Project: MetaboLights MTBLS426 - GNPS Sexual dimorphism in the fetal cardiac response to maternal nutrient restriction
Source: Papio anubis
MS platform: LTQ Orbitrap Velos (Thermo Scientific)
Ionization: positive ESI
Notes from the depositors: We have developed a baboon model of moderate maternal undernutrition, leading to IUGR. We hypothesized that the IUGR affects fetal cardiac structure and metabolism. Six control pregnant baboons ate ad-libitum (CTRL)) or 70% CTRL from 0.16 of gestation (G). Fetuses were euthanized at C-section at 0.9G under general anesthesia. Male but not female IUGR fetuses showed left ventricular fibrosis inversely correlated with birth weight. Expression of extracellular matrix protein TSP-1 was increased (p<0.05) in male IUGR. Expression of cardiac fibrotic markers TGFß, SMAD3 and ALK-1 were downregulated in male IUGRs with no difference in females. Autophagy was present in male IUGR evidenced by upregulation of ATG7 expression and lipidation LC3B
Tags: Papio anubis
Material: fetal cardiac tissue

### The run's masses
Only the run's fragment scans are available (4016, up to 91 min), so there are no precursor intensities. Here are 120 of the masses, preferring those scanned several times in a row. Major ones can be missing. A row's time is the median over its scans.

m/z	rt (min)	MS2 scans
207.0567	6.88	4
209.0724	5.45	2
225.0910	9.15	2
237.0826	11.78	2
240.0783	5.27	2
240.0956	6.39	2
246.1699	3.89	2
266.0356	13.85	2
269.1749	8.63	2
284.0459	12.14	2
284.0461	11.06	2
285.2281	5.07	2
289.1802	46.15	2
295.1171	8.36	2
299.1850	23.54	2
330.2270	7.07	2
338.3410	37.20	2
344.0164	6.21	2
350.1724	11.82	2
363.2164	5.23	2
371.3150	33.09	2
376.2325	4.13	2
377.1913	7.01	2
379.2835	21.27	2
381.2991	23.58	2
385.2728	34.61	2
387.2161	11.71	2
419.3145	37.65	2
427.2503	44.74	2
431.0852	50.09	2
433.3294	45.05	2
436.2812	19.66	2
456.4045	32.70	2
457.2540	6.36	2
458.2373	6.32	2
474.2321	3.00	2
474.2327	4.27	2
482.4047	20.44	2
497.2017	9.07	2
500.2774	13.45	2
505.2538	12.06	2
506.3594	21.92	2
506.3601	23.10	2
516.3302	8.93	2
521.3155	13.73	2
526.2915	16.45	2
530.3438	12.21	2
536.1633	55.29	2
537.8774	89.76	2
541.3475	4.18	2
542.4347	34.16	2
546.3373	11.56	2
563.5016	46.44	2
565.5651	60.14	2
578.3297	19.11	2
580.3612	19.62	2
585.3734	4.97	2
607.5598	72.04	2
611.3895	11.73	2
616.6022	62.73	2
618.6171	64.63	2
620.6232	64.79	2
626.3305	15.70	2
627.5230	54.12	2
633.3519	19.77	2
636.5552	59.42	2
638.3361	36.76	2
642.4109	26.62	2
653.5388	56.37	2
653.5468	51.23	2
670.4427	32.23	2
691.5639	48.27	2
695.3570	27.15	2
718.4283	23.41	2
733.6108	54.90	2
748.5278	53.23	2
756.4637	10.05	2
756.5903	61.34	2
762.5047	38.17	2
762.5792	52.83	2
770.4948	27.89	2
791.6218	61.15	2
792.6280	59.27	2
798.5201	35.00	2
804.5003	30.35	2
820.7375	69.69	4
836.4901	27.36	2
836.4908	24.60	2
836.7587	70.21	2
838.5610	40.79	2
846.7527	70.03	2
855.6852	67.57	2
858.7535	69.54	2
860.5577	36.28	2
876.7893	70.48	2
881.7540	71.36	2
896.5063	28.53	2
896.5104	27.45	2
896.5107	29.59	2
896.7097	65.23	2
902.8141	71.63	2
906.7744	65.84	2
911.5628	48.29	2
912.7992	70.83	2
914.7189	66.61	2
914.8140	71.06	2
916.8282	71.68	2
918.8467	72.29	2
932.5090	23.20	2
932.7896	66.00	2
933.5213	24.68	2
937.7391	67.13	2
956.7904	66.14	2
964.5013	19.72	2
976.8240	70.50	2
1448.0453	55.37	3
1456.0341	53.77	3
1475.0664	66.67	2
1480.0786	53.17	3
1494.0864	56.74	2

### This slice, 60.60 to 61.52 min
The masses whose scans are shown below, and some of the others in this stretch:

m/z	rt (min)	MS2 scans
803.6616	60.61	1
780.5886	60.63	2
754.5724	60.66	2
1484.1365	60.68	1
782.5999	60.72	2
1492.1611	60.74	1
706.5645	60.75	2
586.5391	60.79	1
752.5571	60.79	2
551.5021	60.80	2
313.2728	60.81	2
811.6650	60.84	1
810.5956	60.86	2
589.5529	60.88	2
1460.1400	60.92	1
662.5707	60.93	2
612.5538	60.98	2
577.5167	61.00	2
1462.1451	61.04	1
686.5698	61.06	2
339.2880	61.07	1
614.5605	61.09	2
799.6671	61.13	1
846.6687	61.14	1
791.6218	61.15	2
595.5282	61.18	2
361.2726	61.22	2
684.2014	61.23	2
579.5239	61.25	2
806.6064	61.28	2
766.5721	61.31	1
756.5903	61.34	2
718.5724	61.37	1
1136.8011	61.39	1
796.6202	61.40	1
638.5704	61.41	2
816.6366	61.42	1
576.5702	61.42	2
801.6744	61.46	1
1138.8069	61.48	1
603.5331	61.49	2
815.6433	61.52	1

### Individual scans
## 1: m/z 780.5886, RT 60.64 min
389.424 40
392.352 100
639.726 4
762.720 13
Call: Likely the lipid PE 40:3 (C45H84NO8P, [M+H-H2O]+).
Annotated peaks:
- 392.352 C25H46NO2+

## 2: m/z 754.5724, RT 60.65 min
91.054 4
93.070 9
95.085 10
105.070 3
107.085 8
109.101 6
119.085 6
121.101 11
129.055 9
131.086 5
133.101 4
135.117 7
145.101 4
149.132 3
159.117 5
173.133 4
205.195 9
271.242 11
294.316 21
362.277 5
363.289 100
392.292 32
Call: Ion formula C43H81NO7P+; adduct and structure open. Class: Glycerophospholipids.
Annotated peaks:
- 91.054 C7H7+
- 93.070 C7H9+
- 95.085 C7H11+
- 107.085 C8H11+
- 109.101 C8H13+
- 119.085 C9H11+
- 121.101 C9H13+
- 129.055 C6H9O3+
- 131.086 C10H11+
- 135.117 C10H15+
- 145.101 C11H13+
- 159.117 C12H15+
- 205.195 C15H25+
- 271.242 C20H31+
- 294.316 C20H40N+
- 363.289 C23H39O3+

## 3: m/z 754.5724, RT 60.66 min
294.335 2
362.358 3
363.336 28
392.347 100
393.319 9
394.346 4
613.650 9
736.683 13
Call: Ion formula C43H81NO7P+; adduct and structure open. A better scan would help confirm this.

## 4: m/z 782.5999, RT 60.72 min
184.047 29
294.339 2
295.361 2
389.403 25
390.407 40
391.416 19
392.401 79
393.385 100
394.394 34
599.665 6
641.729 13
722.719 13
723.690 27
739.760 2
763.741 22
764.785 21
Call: Ion formula probably C45H85NO7P+. A better scan would help confirm this. Some main peaks are unassigned, so the spectrum may be mixed.

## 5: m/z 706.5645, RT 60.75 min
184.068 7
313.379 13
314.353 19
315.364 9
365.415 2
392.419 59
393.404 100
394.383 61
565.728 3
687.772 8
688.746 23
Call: Ion formula probably C39H79NO7P+. What was isolated is the M+2 isotope of that ion.

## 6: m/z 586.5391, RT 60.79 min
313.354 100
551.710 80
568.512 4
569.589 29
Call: Ion formula probably C35H72NO5+. A better scan would help confirm this. Some main peaks are unassigned, so the spectrum may be mixed.

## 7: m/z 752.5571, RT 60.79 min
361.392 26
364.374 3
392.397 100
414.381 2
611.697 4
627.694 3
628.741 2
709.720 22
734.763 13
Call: Ion formula probably C43H79NO7P+. A better scan would help confirm this. Some main peaks are unassigned, so the spectrum may be mixed.

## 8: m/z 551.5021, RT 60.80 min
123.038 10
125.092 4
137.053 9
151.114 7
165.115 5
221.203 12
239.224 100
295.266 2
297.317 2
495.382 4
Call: Ion formula C35H67O4+; adduct and structure open. A better scan would help confirm this. Some main peaks are unassigned, so the spectrum may be mixed.

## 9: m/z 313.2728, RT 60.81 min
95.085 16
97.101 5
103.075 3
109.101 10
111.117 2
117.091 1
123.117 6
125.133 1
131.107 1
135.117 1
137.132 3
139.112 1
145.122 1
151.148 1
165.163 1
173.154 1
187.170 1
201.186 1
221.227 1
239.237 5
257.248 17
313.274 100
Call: Likely the lipid MG 16:0 (C19H38O4, [M+H-H2O]+).
Annotated peaks:
- 95.085 C7H11+
- 97.101 C7H13+
- 103.075 C5H11O2+
- 109.101 C8H13+
- 111.117 C8H15+
- 117.091 C6H13O2+
- 123.117 C9H15+
- 125.133 C9H17+
- 131.107 C7H15O2+
- 137.132 C10H17+
- 151.148 C11H19+
- 165.163 C12H21+
- 173.154 C10H21O2+
- 187.170 C11H23O2+
- 221.227 C16H29+ (loss of C3H8O3)
- 239.237 C16H31O+ (loss of C3H6O2)
- 257.248 C16H33O2+ (loss of C3H4O)
- 313.274 C19H37O3+ precursor

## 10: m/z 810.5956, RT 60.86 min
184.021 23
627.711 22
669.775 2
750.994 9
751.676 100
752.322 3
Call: Ion formula probably C46H85NO8P+. A better scan would help confirm this. Some main peaks are unassigned, so the spectrum may be mixed.

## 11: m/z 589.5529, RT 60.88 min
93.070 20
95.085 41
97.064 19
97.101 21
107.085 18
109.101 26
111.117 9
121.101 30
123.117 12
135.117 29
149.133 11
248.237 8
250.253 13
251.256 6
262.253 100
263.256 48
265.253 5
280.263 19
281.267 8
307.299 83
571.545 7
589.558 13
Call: C39H73O3+; most likely C39H72O3 as [M+H]+. No structure assigned.
Annotated peaks:
- 93.070 C7H9+
- 95.085 C7H11+
- 97.064 C6H9O+
- 97.101 C7H13+
- 107.085 C8H11+
- 109.101 C8H13+
- 111.117 C8H15+
- 121.101 C9H13+
- 123.117 C9H15+
- 135.117 C10H15+
- 149.133 C11H17+
- 265.253 C18H33O+
- 307.299 C21H39O+
- 571.545 C39H71O2+ (loss of H2O)
- 589.558 C39H73O3+ precursor
Structure candidates for C39H72O3 [M+H]+, most likely first:
- CCCCCCCCC=CCCCCCCCC(=O)CCCOC(=O)CCCCCCCC=CCCCCCCCC (in silico) 10%
- CCCCCCCCC=CCCCCCCCC(=O)CC(C)OC(=O)CCCCCCCC=CCCCCCCCC (in silico) 3%
- none of these 87%

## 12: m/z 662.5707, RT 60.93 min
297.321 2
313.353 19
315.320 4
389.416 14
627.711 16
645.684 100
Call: Ion formula C41H76NO5+; adduct and structure open. A better scan would help confirm this. Some main peaks are unassigned, so the spectrum may be mixed.

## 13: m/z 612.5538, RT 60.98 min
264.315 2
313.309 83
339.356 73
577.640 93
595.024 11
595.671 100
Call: Ion formula probably C37H74NO5+. Some main peaks are unassigned, so the spectrum may be mixed.

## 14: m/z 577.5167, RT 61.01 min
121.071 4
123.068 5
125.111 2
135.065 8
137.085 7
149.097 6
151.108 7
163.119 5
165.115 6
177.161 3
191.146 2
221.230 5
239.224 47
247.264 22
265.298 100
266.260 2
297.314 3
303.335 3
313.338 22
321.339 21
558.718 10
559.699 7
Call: Ion formula C37H69O4+; adduct and structure open. A better scan would help confirm this. Some main peaks are unassigned, so the spectrum may be mixed.

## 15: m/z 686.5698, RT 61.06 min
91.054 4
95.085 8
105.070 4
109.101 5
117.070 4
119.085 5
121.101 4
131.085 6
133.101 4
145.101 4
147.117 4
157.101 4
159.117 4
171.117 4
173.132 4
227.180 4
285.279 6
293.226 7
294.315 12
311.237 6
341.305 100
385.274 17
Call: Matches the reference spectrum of DG 18:0_22:6: C43H72O5, ion [M+NH4]+.
Annotated peaks:
- 91.054 C7H7+
- 95.085 C7H11+
- 105.070 C8H9+
- 109.101 C8H13+
- 117.070 C9H9+
- 119.085 C9H11+
- 121.101 C9H13+
- 131.085 C10H11+
- 133.101 C10H13+
- 145.101 C11H13+
- 147.117 C11H15+
- 157.101 C12H13+
- 159.117 C12H15+
- 171.117 C13H15+
- 173.132 C13H17+
- 227.180 C17H23+
- 285.279 C18H37O2+
- 293.226 C22H29+
- 294.315 C20H40N+
- 311.237 C22H31O+
- 341.305 C21H41O3+
- 385.274 C25H37O3+

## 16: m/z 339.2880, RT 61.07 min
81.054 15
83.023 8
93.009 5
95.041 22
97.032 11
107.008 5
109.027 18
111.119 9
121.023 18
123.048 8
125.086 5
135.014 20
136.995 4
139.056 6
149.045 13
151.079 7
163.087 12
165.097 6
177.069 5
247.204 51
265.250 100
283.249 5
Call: Ion formula probably C21H39O3+. A better scan would help confirm this. Some main peaks are unassigned, so the spectrum may be mixed.

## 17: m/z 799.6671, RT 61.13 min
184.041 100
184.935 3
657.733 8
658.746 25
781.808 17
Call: Ion formula probably C46H92N2O6P+.

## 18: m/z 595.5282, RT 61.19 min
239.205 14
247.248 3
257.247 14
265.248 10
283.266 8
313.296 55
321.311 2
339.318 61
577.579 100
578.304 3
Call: Ion formula C37H71O5+; adduct and structure open. A better scan would help confirm this. Some main peaks are unassigned, so the spectrum may be mixed.

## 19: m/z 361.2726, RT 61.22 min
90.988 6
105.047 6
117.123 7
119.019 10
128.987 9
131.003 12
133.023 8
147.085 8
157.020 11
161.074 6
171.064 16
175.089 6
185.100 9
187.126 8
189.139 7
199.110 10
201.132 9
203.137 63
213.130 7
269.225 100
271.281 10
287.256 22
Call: Tentatively the lipid MG 20:4 (C23H38O4, [M+H-H2O]+).

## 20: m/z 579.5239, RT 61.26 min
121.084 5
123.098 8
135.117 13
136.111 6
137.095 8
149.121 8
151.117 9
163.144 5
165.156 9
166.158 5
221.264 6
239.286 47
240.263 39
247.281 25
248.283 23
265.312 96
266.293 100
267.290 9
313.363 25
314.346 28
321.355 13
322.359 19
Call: Low-mass fragments fit 163.144 C7H19N2O2+, 135.117 C10H15+.

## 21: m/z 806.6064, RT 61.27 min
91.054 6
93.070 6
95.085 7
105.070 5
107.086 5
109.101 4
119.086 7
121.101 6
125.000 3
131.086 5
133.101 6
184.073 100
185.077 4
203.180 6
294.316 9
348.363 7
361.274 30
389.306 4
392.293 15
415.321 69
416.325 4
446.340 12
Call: Ion formula probably C47H85NO7P+.
Annotated peaks:
- 91.054 C7H7+
- 93.070 C7H9+
- 95.085 C7H11+
- 105.070 C8H9+
- 107.086 C8H11+
- 119.086 C9H11+
- 121.101 C9H13+
- 131.086 C10H11+
- 133.101 C10H13+
- 184.073 C5H15NO4P+
- 203.180 C15H23+
- 294.316 C20H40N+
- 348.363 C24H46N+
- 361.274 C23H37O3+
- 415.321 C27H43O3+
- 446.340 C24H49NO4P+

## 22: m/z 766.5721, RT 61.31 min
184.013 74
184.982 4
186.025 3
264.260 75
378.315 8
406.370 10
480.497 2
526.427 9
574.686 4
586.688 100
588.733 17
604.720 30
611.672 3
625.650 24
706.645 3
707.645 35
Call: Ion formula probably C44H81NO7P+. Some main peaks are unassigned, so the spectrum may be mixed.

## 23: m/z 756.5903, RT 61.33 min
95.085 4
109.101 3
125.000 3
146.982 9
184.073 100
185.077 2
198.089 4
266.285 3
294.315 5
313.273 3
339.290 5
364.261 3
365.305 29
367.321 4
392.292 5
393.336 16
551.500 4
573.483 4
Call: Ion formula C43H83NO7P+; adduct and structure open.
Annotated peaks:
- 184.073 C5H15NO4P+
- 198.089 C6H17NO4P+
- 294.315 C20H40N+
- 339.290 C21H39O3+
- 365.305 C23H41O3+
- 393.336 C25H45O3+
- 551.500 C35H67O4+

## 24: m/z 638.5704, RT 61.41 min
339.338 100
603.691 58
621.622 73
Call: Ion formula C39H76NO5+; adduct and structure open. A better scan would help confirm this. Some main peaks are unassigned, so the spectrum may be mixed.

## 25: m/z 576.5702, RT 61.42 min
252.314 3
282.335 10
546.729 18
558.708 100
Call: Reads as inorganic or metal-containing ion.

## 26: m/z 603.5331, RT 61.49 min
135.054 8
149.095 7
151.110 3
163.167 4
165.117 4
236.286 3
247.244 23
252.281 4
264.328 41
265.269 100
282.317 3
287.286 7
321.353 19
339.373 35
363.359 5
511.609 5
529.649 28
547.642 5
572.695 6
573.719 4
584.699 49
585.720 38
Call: Ion formula probably C39H71O4+. Some main peaks are unassigned, so the spectrum may be mixed.

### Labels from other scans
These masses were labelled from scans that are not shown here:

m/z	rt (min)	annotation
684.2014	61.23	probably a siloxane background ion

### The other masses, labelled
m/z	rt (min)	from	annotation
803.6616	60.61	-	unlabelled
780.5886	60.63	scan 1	likely PE 40:3, C45H84NO8P [M+H-H2O]+
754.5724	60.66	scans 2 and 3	C43H81NO7P+
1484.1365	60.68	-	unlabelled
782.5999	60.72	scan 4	tentatively C45H85NO7P+ (the spectrum may be mixed)
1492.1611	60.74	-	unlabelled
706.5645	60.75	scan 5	perhaps an isotope peak of C39H79NO7P+
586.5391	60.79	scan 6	tentatively C35H72NO5+ (the spectrum may be mixed)
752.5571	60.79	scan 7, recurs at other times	tentatively C43H79NO7P+ (the spectrum may be mixed) (perhaps background, or a peak's tail)
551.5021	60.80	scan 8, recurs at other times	probably C35H67O4+ (the spectrum may be mixed) (perhaps background, or a peak's tail)
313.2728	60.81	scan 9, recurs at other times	likely MG 16:0, C19H38O4 [M+H-H2O]+ (perhaps background, or a peak's tail)
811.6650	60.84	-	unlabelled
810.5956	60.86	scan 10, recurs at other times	tentatively C46H85NO8P+ (the spectrum may be mixed) (perhaps background, or a peak's tail)
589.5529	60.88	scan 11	probably C39H72O3 [M+H]+
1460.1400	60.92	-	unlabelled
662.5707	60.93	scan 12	probably C41H76NO5+ (the spectrum may be mixed)
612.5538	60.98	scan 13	tentatively C37H74NO5+ (the spectrum may be mixed)
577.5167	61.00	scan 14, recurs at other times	probably C37H69O4+ (the spectrum may be mixed) (perhaps background, or a peak's tail)
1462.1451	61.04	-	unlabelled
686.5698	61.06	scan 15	putatively DG 18:0_22:6, C43H72O5 [M+NH4]+
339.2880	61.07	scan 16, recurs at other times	tentatively C21H39O3+ (the spectrum may be mixed) (perhaps background, or a peak's tail)
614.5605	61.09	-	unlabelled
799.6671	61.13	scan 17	tentatively C46H92N2O6P+
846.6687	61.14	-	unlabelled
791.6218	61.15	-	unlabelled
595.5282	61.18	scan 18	probably C37H71O5+ (the spectrum may be mixed)
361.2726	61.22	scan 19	tentatively MG 20:4, C23H38O4 [M+H-H2O]+
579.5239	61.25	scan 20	unlabelled
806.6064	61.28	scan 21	tentatively C47H85NO7P+
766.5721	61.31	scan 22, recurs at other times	tentatively C44H81NO7P+ (the spectrum may be mixed) (perhaps background, or a peak's tail)
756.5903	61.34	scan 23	C43H83NO7P+
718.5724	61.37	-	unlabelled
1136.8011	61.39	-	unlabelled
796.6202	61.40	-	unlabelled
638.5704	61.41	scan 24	probably C39H76NO5+ (the spectrum may be mixed)
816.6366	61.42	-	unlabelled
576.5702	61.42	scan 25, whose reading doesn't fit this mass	unlabelled
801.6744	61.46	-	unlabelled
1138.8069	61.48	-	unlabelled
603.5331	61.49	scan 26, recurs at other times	tentatively C39H71O4+ (the spectrum may be mixed) (perhaps background, or a peak's tail)
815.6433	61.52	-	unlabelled